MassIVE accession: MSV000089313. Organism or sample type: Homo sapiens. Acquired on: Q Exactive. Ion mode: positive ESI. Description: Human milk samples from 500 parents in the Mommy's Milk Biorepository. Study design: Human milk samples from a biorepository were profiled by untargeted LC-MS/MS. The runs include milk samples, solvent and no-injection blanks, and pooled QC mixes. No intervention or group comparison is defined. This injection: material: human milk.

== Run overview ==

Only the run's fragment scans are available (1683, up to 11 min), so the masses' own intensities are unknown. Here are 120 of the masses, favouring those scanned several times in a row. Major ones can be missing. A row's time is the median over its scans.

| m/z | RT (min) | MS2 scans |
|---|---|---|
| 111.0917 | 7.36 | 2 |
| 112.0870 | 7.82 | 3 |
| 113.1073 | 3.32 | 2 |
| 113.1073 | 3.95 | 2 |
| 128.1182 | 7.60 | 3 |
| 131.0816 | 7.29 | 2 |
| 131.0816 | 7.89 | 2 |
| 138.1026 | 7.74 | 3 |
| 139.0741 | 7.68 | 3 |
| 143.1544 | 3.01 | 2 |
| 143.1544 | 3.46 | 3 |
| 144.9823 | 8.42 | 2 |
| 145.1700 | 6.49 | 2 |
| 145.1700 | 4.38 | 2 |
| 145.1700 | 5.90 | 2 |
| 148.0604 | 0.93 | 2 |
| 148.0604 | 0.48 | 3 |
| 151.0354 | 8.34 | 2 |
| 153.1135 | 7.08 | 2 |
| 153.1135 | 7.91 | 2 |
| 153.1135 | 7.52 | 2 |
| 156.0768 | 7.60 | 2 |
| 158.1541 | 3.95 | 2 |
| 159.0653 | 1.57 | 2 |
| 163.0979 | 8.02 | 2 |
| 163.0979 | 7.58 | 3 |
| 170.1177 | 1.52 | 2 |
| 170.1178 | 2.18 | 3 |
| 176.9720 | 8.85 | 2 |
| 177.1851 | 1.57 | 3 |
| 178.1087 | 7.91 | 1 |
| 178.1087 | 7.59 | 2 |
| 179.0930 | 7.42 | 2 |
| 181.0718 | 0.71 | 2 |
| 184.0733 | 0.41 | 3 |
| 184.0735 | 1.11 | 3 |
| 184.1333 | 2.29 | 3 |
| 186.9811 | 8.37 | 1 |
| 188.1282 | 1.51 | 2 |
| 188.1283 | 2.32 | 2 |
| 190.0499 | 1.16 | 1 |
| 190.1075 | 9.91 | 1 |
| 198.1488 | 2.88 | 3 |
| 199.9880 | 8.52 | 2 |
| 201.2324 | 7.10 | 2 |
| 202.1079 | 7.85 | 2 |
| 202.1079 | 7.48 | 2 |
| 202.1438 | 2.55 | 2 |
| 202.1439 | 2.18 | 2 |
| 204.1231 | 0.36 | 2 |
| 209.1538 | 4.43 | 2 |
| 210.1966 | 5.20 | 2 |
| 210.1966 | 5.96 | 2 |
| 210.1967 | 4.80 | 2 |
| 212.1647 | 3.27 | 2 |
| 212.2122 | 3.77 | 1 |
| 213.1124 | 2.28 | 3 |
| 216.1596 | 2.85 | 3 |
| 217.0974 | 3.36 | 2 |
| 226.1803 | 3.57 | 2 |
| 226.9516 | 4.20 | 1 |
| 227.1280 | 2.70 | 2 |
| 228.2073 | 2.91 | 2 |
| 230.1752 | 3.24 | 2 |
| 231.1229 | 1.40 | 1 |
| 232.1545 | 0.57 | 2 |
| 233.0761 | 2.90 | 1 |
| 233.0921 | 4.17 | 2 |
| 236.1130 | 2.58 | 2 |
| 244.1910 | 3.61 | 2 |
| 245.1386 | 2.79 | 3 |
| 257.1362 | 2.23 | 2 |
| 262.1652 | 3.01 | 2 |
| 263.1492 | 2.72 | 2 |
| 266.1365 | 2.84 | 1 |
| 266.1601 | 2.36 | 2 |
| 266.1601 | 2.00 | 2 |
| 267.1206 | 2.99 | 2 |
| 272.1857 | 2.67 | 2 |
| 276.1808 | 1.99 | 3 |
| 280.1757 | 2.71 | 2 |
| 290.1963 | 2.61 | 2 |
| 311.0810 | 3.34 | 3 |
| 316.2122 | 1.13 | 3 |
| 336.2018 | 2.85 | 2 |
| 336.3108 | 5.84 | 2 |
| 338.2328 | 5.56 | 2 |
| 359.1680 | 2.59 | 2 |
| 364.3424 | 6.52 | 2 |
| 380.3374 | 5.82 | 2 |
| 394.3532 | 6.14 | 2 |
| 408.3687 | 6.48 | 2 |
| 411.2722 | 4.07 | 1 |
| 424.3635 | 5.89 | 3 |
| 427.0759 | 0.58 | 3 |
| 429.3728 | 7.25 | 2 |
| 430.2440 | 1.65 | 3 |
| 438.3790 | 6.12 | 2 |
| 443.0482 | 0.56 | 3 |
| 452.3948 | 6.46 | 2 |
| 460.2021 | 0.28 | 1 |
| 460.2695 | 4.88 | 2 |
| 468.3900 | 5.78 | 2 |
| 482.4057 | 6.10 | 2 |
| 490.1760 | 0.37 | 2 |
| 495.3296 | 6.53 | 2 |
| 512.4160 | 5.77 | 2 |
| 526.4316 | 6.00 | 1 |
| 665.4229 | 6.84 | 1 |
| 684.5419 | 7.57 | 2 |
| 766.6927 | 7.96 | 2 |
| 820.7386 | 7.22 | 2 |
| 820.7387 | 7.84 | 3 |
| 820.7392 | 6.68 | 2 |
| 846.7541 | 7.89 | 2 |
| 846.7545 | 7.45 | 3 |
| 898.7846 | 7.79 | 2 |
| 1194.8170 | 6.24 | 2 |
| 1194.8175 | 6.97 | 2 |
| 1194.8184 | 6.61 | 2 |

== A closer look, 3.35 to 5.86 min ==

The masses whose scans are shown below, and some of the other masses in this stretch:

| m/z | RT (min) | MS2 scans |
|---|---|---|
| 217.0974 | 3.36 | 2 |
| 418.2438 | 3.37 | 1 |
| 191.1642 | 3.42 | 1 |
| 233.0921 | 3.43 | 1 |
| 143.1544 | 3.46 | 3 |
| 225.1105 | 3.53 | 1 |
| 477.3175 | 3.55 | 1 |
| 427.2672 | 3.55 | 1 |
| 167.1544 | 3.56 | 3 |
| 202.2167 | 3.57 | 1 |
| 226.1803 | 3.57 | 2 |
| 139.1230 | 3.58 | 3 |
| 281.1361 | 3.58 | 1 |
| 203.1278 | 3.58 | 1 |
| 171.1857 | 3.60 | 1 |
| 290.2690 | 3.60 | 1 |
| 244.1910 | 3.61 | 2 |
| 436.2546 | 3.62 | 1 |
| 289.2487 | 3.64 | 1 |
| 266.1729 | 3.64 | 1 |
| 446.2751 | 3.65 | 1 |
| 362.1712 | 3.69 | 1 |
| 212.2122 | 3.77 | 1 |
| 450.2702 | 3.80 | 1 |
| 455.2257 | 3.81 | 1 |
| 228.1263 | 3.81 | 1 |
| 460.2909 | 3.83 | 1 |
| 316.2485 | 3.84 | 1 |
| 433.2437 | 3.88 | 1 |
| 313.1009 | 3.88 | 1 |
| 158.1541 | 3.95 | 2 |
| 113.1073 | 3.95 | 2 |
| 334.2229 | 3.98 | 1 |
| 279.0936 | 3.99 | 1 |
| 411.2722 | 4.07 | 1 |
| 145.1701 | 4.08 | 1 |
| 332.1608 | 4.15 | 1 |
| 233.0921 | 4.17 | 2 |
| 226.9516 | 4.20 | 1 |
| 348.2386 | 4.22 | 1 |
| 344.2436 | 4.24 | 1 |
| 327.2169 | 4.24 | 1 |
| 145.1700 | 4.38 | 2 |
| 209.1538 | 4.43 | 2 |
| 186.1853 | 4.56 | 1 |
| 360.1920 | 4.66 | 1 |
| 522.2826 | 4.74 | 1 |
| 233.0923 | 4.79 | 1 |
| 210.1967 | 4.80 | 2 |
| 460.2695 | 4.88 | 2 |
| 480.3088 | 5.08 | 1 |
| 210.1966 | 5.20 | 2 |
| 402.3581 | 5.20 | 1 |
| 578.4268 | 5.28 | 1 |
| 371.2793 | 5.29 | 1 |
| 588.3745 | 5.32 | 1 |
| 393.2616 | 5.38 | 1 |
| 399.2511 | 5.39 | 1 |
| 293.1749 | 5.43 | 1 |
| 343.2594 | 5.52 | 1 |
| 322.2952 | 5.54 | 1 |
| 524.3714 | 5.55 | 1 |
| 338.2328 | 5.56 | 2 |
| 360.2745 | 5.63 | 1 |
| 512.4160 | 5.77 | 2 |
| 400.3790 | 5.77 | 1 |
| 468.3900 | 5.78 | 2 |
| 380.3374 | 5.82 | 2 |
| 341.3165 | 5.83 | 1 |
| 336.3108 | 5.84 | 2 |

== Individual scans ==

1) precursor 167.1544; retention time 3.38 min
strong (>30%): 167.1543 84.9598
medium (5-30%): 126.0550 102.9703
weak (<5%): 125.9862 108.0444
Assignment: Best ion formula, uncertain: C10H19N2+. This ion alone may not settle the call. Much of the strong signal is not assigned to this ion.

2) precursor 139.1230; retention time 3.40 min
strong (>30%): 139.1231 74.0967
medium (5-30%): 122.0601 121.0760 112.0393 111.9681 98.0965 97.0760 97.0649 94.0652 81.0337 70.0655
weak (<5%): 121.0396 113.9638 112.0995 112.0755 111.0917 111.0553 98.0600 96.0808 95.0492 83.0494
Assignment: Best ion formula, uncertain: C8H15N2+. Estimated probability 0.85.
Peak assignments:
  139.1231 C8H15N2+ precursor
  111.0917 C6H11N2+ loss of C2H4
  98.0965 C6H12N+ loss of C2H3N
  97.0760 C5H9N2+ loss of C3H6
  96.0808 C6H10N+ loss of C2H5N
  94.0652 C6H8N+ loss of C2H7N
  74.0967 C4H12N+ loss of C4H3N
  70.0655 C4H8N+ loss of C4H7N

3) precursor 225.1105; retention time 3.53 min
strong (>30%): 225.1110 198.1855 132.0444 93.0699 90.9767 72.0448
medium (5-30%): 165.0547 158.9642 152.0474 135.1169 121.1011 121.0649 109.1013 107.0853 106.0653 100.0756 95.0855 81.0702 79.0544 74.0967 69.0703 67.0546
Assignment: Best ion formula, uncertain: C10H18NaO4+. This ion alone may not settle the call. Much of the strong signal is not assigned to this ion.

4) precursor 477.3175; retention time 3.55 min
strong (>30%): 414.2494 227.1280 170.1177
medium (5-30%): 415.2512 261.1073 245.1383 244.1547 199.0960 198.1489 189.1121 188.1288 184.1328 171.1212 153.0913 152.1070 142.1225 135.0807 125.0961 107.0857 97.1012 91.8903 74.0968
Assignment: By mass alone: 170.1177 C9H16NO2+, 153.0913 C9H13O2+, 152.1070 C9H14NO+, 142.1225 C8H16NO+, 135.0807 C9H11O+, 125.0961 C8H13O+, 107.0857 C8H11+, 97.1012 C7H13+, 74.0968 C4H12N+. Formula candidates: C23H45N2O8+, score 0.36.

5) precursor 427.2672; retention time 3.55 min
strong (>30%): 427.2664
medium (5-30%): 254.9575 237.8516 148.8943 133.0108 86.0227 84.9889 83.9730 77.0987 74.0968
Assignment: Best ion formula, uncertain: C21H40NaO7+. This ion alone may not settle the call.

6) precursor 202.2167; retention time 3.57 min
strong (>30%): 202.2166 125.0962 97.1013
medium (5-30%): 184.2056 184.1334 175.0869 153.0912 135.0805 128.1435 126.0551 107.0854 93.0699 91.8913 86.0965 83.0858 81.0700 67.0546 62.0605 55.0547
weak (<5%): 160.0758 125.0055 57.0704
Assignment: Ion C12H28NO+, likely [M+H]+ of C12H27NO; structure open. Estimated probability 0.74.
Peak assignments:
  202.2166 C12H28NO+ precursor
  184.2056 C12H26N+ loss of H2O
  128.1435 C8H18N+ loss of C4H10O
  97.1013 C7H13+
  86.0965 C5H12N+ loss of C7H16O
  83.0858 C6H11+
  81.0700 C6H9+
  67.0546 C5H7+
  62.0605 C2H8NO+ loss of C10H20
  57.0704 C4H9+ loss of C8H19NO
  55.0547 C4H7+

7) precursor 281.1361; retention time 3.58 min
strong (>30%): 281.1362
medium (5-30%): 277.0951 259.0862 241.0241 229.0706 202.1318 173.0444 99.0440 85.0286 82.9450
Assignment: Best ion formula, uncertain: C13H22NaO5+. This ion alone may not settle the call.

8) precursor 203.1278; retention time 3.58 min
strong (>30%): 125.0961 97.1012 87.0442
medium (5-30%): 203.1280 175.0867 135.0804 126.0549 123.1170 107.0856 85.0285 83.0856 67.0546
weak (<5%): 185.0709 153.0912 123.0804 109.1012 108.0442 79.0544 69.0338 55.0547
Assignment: Ion C10H19O4+, likely [M+H]+ of C10H18O4; structure open. Estimated probability 0.82.
Peak assignments:
  203.1280 C10H19O4+ precursor
  153.0912 C9H13O2+
  135.0804 C9H11O+
  125.0961 C8H13O+ loss of C2H6O3
  123.1170 C9H15+ loss of CH4O4
  123.0804 C8H11O+
  109.1012 C8H13+ loss of C2H6O4
  107.0856 C8H11+
  97.1012 C7H13+ loss of C3H6O4
  87.0442 C4H7O2+ loss of C6H12O2
  85.0285 C4H5O2+ loss of C6H14O2
  83.0856 C6H11+ loss of C4H8O4
  79.0544 C6H7+
  69.0338 C4H5O+ loss of C6H14O3
  67.0546 C5H7+ loss of C5H12O4
  55.0547 C4H7+ loss of C6H12O4

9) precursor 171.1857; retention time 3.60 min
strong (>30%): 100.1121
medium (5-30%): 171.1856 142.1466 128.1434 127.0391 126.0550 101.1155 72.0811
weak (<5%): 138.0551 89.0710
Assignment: Ion C10H23N2+, likely [M+H]+ of C10H22N2; structure open. Estimated probability 0.89.
Peak assignments:
  171.1856 C10H23N2+ precursor
  128.1434 C8H18N+ loss of C2H5N
  100.1121 C6H14N+ loss of C4H9N
  72.0811 C4H10N+ loss of C6H13N

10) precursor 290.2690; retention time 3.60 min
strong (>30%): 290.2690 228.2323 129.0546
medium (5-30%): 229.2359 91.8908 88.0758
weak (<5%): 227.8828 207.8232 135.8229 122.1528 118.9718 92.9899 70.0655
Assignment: The ion is C16H36NO3+. A better scan would help confirm this.

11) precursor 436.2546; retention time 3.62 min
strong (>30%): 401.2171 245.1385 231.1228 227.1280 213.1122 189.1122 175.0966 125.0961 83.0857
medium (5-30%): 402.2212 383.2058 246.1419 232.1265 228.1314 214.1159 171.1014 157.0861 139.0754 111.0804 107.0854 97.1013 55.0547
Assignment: Best ion formula, uncertain: C20H38NO9+.
Peak assignments:
  401.2171 C20H33O8+ loss of H2O + NH3
  383.2058 C20H31O7+ loss of 2 H2O + NH3
  245.1385 C12H21O5+ loss of C8H17NO4
  231.1228 C11H19O5+
  227.1280 C12H19O4+
  213.1122 C11H17O4+
  189.1122 C9H17O4+
  175.0966 C8H15O4+
  171.1014 C9H15O3+
  157.0861 C8H13O3+
  139.0754 C8H11O2+
  125.0961 C8H13O+
  111.0804 C7H11O+
  107.0854 C8H11+
  97.1013 C7H13+
  83.0857 C6H11+
  55.0547 C4H7+

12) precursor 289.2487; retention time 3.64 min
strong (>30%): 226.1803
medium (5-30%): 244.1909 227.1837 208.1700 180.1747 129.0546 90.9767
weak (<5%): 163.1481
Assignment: Best ion formula, uncertain: C15H33N2O3+. Estimated probability 0.61.
Peak assignments:
  244.1909 C13H26NO3+ loss of C2H7N
  226.1803 C13H24NO2+
  208.1700 C13H22NO+
  180.1747 C12H22N+
  163.1481 C12H19+
  129.0546 C6H9O3+

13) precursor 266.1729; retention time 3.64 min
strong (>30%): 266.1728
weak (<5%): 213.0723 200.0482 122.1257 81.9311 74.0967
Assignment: Best ion formula, uncertain: C13H25NNaO3+. This ion alone may not settle the call.

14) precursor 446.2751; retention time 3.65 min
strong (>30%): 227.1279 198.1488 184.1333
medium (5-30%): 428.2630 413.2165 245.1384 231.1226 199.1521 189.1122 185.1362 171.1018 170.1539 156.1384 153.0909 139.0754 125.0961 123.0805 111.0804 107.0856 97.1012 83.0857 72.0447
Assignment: The ion is C22H40NO8+. Estimated probability 0.99.
Peak assignments:
  245.1384 C12H21O5+
  231.1226 C11H19O5+
  227.1279 C12H19O4+
  198.1488 C11H20NO2+
  189.1122 C9H17O4+
  184.1333 C10H18NO2+
  171.1018 C9H15O3+
  170.1539 C10H20NO+
  156.1384 C9H18NO+
  153.0909 C9H13O2+
  139.0754 C8H11O2+
  125.0961 C8H13O+
  123.0805 C8H11O+
  111.0804 C7H11O+
  107.0856 C8H11+
  97.1012 C7H13+
  83.0857 C6H11+
  72.0447 C3H6NO+

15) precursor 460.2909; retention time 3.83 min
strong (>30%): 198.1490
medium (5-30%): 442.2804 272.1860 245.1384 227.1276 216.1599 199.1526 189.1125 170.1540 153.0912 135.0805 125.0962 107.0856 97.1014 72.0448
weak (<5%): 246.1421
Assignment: The ion is C23H42NO8+. Estimated probability 0.99. Class: Glycerolipids.
Peak assignments:
  442.2804 C23H40NO7+ loss of H2O
  272.1860 C14H26NO4+ loss of C9H16O4
  245.1384 C12H21O5+
  227.1276 C12H19O4+
  216.1599 C11H22NO3+
  198.1490 C11H20NO2+
  189.1125 C9H17O4+
  170.1540 C10H20NO+
  153.0912 C9H13O2+
  135.0805 C9H11O+
  125.0962 C8H13O+
  107.0856 C8H11+
  97.1014 C7H13+
  72.0448 C3H6NO+

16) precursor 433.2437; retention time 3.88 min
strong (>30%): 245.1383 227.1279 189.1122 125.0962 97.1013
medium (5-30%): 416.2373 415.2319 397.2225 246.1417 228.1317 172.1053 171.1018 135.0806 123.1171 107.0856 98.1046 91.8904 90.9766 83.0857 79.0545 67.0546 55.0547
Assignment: Best ion formula, uncertain: C21H37O9+.
Peak assignments:
  415.2319 C21H35O8+ loss of H2O
  397.2225 C21H33O7+ loss of 2 H2O
  245.1383 C12H21O5+ loss of C9H16O4
  227.1279 C12H19O4+
  189.1122 C9H17O4+
  171.1018 C9H15O3+
  135.0806 C9H11O+
  125.0962 C8H13O+
  123.1171 C9H15+
  107.0856 C8H11+
  97.1013 C7H13+
  83.0857 C6H11+
  79.0545 C6H7+
  67.0546 C5H7+
  55.0547 C4H7+

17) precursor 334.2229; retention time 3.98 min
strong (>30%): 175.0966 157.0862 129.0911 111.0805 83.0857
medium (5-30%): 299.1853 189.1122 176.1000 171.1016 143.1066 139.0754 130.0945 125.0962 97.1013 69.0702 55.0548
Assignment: Ion C16H32NO6+, likely [M+NH4]+ of C16H28O6; structure open. Estimated probability 0.98.
Peak assignments:
  299.1853 C16H27O5+ loss of H2O + NH3
  189.1122 C9H17O4+ loss of C7H15NO2
  175.0966 C8H15O4+ loss of C8H17NO2
  171.1016 C9H15O3+ loss of C7H17NO3
  157.0862 C8H13O3+ loss of C8H19NO3
  143.1066 C8H15O2+ loss of C8H17NO4
  139.0754 C8H11O2+
  129.0911 C7H13O2+
  125.0962 C8H13O+
  111.0805 C7H11O+
  97.1013 C7H13+
  83.0857 C6H11+
  69.0702 C5H9+
  55.0548 C4H7+

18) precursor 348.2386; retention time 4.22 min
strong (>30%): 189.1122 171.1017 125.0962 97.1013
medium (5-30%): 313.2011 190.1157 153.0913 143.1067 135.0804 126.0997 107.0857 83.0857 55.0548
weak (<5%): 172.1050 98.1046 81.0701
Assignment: Ion C17H34NO6+, likely [M+NH4]+ of C17H30O6; structure open. Estimated probability 0.98. Class: Fatty Acyls.
Peak assignments:
  313.2011 C17H29O5+ loss of H2O + NH3
  189.1122 C9H17O4+ loss of C8H17NO2
  171.1017 C9H15O3+ loss of C8H19NO3
  153.0913 C9H13O2+
  143.1067 C8H15O2+
  135.0804 C9H11O+
  125.0962 C8H13O+
  107.0857 C8H11+
  97.1013 C7H13+
  83.0857 C6H11+
  81.0701 C6H9+
  55.0548 C4H7+

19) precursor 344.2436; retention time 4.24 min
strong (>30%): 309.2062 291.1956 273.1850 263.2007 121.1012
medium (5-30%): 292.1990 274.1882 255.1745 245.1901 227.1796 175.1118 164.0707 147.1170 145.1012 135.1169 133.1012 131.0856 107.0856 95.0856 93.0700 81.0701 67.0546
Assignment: Ion C18H34NO5+, likely [M+NH4]+ of C18H30O5; structure open. Estimated probability 0.99.
Peak assignments:
  309.2062 C18H29O4+ loss of H2O + NH3
  291.1956 C18H27O3+ loss of 2 H2O + NH3
  273.1850 C18H25O2+
  263.2007 C17H27O2+
  255.1745 C18H23O+
  245.1901 C17H25O+
  227.1796 C17H23+
  175.1118 C12H15O+
  164.0707 C9H10NO2+
  147.1170 C11H15+
  145.1012 C11H13+
  135.1169 C10H15+
  133.1012 C10H13+
  131.0856 C10H11+
  121.1012 C9H13+
  107.0856 C8H11+
  95.0856 C7H11+
  93.0700 C7H9+
  81.0701 C6H9+
  67.0546 C5H7+

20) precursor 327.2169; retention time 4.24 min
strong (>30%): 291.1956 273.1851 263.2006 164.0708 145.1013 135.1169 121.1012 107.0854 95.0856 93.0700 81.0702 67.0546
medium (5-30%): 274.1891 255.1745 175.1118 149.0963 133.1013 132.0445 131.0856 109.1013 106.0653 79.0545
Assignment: Appears at about the same time as scan 19, and the two masses fit one molecule, C18H30O5, as [M+NH4]+ there and [M+H]+ here. The ion is then C18H31O5+.
Peak assignments:
  291.1956 C18H27O3+ loss of 2 H2O
  273.1851 C18H25O2+ loss of 3 H2O
  255.1745 C18H23O+
  175.1118 C12H15O+
  149.0963 C10H13O+ loss of C8H18O4
  145.1013 C11H13+
  135.1169 C10H15+ loss of C8H16O5
  133.1013 C10H13+ loss of C8H18O5
  131.0856 C10H11+
  121.1012 C9H13+
  109.1013 C8H13+
  107.0854 C8H11+
  95.0856 C7H11+
  93.0700 C7H9+
  81.0702 C6H9+
  79.0545 C6H7+
  67.0546 C5H7+

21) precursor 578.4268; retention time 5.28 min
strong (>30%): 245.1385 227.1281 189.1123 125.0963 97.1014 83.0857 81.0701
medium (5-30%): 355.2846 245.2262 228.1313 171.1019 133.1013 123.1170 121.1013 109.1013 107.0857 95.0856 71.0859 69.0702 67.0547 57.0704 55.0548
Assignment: Ion C30H60NO9+, likely [M+NH4]+ of C30H56O9; structure open. Estimated probability 0.98. Class: Fatty Acyls.
Peak assignments:
  355.2846 C21H39O4+
  245.2262 C18H29+
  245.1385 C12H21O5+
  227.1281 C12H19O4+
  189.1123 C9H17O4+
  171.1019 C9H15O3+
  133.1013 C10H13+
  125.0963 C8H13O+
  123.1170 C9H15+
  121.1013 C9H13+
  109.1013 C8H13+
  107.0857 C8H11+
  97.1014 C7H13+
  95.0856 C7H11+
  83.0857 C6H11+
  81.0701 C6H9+
  71.0859 C5H11+
  69.0702 C5H9+
  67.0547 C5H7+
  57.0704 C4H9+
  55.0548 C4H7+

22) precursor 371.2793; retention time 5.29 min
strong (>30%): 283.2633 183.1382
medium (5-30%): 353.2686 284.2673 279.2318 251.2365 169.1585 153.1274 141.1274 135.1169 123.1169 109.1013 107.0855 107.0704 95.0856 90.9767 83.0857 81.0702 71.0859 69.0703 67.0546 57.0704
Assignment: Best ion formula, uncertain: C21H39O5+. Estimated probability 0.83.
Peak assignments:
  353.2686 C21H37O4+ loss of H2O
  283.2633 C18H35O2+ loss of C3H4O3
  279.2318 C18H31O2+ loss of C3H8O3
  251.2365 C17H31O+ loss of C4H8O4
  183.1382 C11H19O2+ loss of C10H20O3
  169.1585 C11H21O+
  153.1274 C10H17O+
  141.1274 C9H17O+
  135.1169 C10H15+
  123.1169 C9H15+
  109.1013 C8H13+
  107.0855 C8H11+
  107.0704 C4H11O3+
  95.0856 C7H11+
  83.0857 C6H11+
  81.0702 C6H9+
  71.0859 C5H11+
  69.0703 C5H9+
  67.0546 C5H7+
  57.0704 C4H9+

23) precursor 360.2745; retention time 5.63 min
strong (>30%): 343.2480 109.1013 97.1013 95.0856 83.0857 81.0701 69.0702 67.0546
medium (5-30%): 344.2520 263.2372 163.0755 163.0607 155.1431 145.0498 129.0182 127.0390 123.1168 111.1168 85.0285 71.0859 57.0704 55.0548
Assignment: The ion is C19H38NO5+. Estimated probability 1.00.
Peak assignments:
  343.2480 C19H35O5+ loss of NH3
  263.2372 C18H31O+
  163.0755 C10H11O2+
  163.0607 C6H11O5+ loss of C13H27N
  155.1431 C10H19O+
  145.0498 C6H9O4+
  129.0182 C5H5O4+
  127.0390 C6H7O3+
  123.1168 C9H15+
  111.1168 C8H15+
  109.1013 C8H13+
  97.1013 C7H13+
  95.0856 C7H11+
  85.0285 C4H5O2+
  83.0857 C6H11+
  81.0701 C6H9+
  71.0859 C5H11+
  69.0702 C5H9+
  67.0546 C5H7+
  57.0704 C4H9+
  55.0548 C4H7+

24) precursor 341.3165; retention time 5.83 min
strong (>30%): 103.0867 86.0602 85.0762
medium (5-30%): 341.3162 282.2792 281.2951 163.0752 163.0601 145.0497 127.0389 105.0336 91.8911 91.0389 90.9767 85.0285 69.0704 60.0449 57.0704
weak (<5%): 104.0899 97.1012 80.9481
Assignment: Ion C20H41N2O2+, likely [M+H]+ of C20H40N2O2; structure open. Estimated probability 0.94.
Peak assignments:
  341.3162 C20H41N2O2+ precursor
  282.2792 C18H36NO+ loss of C2H5NO
  281.2951 C18H37N2+ loss of C2H4O2
  105.0336 C7H5O+
  103.0867 C4H11N2O+
  97.1012 C7H13+
  86.0602 C4H8NO+
  85.0762 C4H9N2+
  85.0285 C4H5O2+
  69.0704 C5H9+
  60.0449 C2H6NO+
  57.0704 C4H9+
Candidates for C20H40N2O2 [M+H]+, with the chance of each:
  CCCCCCCCCCCCCCCC(=O)NCCNC(C)=O (in silico) 20%
  other 80%

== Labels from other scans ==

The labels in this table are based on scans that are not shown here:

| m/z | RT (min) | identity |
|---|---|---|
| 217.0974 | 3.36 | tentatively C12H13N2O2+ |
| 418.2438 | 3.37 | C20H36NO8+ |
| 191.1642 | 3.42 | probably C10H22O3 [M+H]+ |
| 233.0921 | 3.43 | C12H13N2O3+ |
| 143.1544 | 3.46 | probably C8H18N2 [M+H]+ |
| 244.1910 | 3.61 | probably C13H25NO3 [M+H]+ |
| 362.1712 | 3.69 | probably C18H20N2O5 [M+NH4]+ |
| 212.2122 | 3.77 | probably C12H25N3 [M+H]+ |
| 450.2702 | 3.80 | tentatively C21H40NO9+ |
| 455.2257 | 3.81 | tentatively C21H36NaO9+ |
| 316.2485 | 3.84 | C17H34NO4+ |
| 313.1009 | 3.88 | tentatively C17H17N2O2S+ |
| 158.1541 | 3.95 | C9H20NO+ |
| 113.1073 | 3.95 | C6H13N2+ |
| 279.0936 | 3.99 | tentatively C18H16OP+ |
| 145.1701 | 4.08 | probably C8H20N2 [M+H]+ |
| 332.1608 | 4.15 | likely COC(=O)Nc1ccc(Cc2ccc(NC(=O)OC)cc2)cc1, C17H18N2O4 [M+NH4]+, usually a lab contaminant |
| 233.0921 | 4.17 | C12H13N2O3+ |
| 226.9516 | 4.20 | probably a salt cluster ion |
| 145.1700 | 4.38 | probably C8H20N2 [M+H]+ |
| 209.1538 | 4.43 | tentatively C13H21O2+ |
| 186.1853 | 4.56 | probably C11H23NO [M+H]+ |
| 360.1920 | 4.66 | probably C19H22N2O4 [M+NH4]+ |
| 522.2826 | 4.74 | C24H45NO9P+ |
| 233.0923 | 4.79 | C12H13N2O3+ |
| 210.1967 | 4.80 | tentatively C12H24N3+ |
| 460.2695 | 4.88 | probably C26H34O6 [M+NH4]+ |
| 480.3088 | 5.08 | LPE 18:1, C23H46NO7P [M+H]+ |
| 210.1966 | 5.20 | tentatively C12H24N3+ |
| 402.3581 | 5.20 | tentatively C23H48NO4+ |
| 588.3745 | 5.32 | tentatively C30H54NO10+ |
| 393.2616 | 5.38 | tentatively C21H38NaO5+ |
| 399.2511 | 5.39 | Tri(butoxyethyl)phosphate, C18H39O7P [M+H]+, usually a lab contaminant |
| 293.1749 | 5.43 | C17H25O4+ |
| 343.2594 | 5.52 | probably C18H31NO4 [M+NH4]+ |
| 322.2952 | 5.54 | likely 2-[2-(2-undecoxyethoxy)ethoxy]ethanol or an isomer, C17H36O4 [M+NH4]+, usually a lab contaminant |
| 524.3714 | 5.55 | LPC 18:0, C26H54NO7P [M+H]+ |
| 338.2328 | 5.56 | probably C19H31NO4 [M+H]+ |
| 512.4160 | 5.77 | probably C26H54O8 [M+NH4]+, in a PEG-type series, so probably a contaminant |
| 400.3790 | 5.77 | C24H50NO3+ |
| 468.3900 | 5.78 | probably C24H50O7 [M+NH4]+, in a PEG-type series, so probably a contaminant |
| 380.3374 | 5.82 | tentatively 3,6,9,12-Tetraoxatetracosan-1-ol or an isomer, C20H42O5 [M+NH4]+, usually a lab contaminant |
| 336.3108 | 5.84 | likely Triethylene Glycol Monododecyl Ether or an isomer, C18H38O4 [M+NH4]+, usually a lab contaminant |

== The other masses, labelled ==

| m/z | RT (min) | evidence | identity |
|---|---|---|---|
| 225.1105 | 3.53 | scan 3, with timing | probably [M+Na]+ of the molecule that gives 203.1278 (C10H18O4) |
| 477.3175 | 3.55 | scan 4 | not assigned |
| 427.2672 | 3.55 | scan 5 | tentatively C21H40NaO7+ |
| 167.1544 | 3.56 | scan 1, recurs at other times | tentatively C10H19N2+ (the spectrum may be mixed) (perhaps background, or a peak's tail) |
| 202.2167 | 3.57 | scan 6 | probably C12H27NO [M+H]+ |
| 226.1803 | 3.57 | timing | probably [M+H-H2O]+ of the molecule that gives 244.1910 (C13H25NO3) |
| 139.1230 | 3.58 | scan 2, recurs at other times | tentatively C8H15N2+ (perhaps background, or a peak's tail) |
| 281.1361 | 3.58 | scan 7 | tentatively C13H22NaO5+ |
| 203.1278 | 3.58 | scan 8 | probably C10H18O4 [M+H]+ |
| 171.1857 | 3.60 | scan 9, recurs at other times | probably C10H22N2 [M+H]+ (perhaps background, or a peak's tail) |
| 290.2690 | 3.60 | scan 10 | probably C16H36NO3+ |
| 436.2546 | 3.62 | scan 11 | tentatively C20H38NO9+ |
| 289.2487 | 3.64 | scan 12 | tentatively C15H33N2O3+ |
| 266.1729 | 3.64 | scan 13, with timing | probably [M+Na]+ of the molecule that gives 244.1910 (C13H25NO3) |
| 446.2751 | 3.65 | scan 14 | C22H40NO8+ |
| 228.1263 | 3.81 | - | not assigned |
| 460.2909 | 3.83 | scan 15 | C23H42NO8+ |
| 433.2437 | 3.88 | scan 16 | tentatively C21H37O9+ |
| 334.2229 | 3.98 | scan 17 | probably C16H28O6 [M+NH4]+ |
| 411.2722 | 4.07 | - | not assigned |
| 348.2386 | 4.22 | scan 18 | probably C17H30O6 [M+NH4]+ |
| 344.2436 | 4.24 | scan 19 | probably C18H30O5 [M+NH4]+ |
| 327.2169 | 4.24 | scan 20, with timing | probably [M+H]+ of the molecule that gives 344.2436 (C18H30O5) |
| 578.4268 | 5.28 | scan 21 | probably C30H56O9 [M+NH4]+ |
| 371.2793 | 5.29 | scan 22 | tentatively C21H39O5+ |
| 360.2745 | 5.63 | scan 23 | C19H38NO5+ |
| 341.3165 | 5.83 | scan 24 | probably C20H40N2O2 [M+H]+ |

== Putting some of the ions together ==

- At 3.58 min, 2 masses probably come from one molecule, C10H18O4: 203.1278 [M+H]+ and 225.1105 [M+Na]+.
- At 3.61 min, 3 masses probably come from one molecule, C13H25NO3: 244.1910 [M+H]+, 266.1729 [M+Na]+ and 226.1803 [M+H-H2O]+.
- At 4.24 min, 2 masses probably come from one molecule, C18H30O5: 344.2436 [M+NH4]+ and 327.2169 [M+H]+.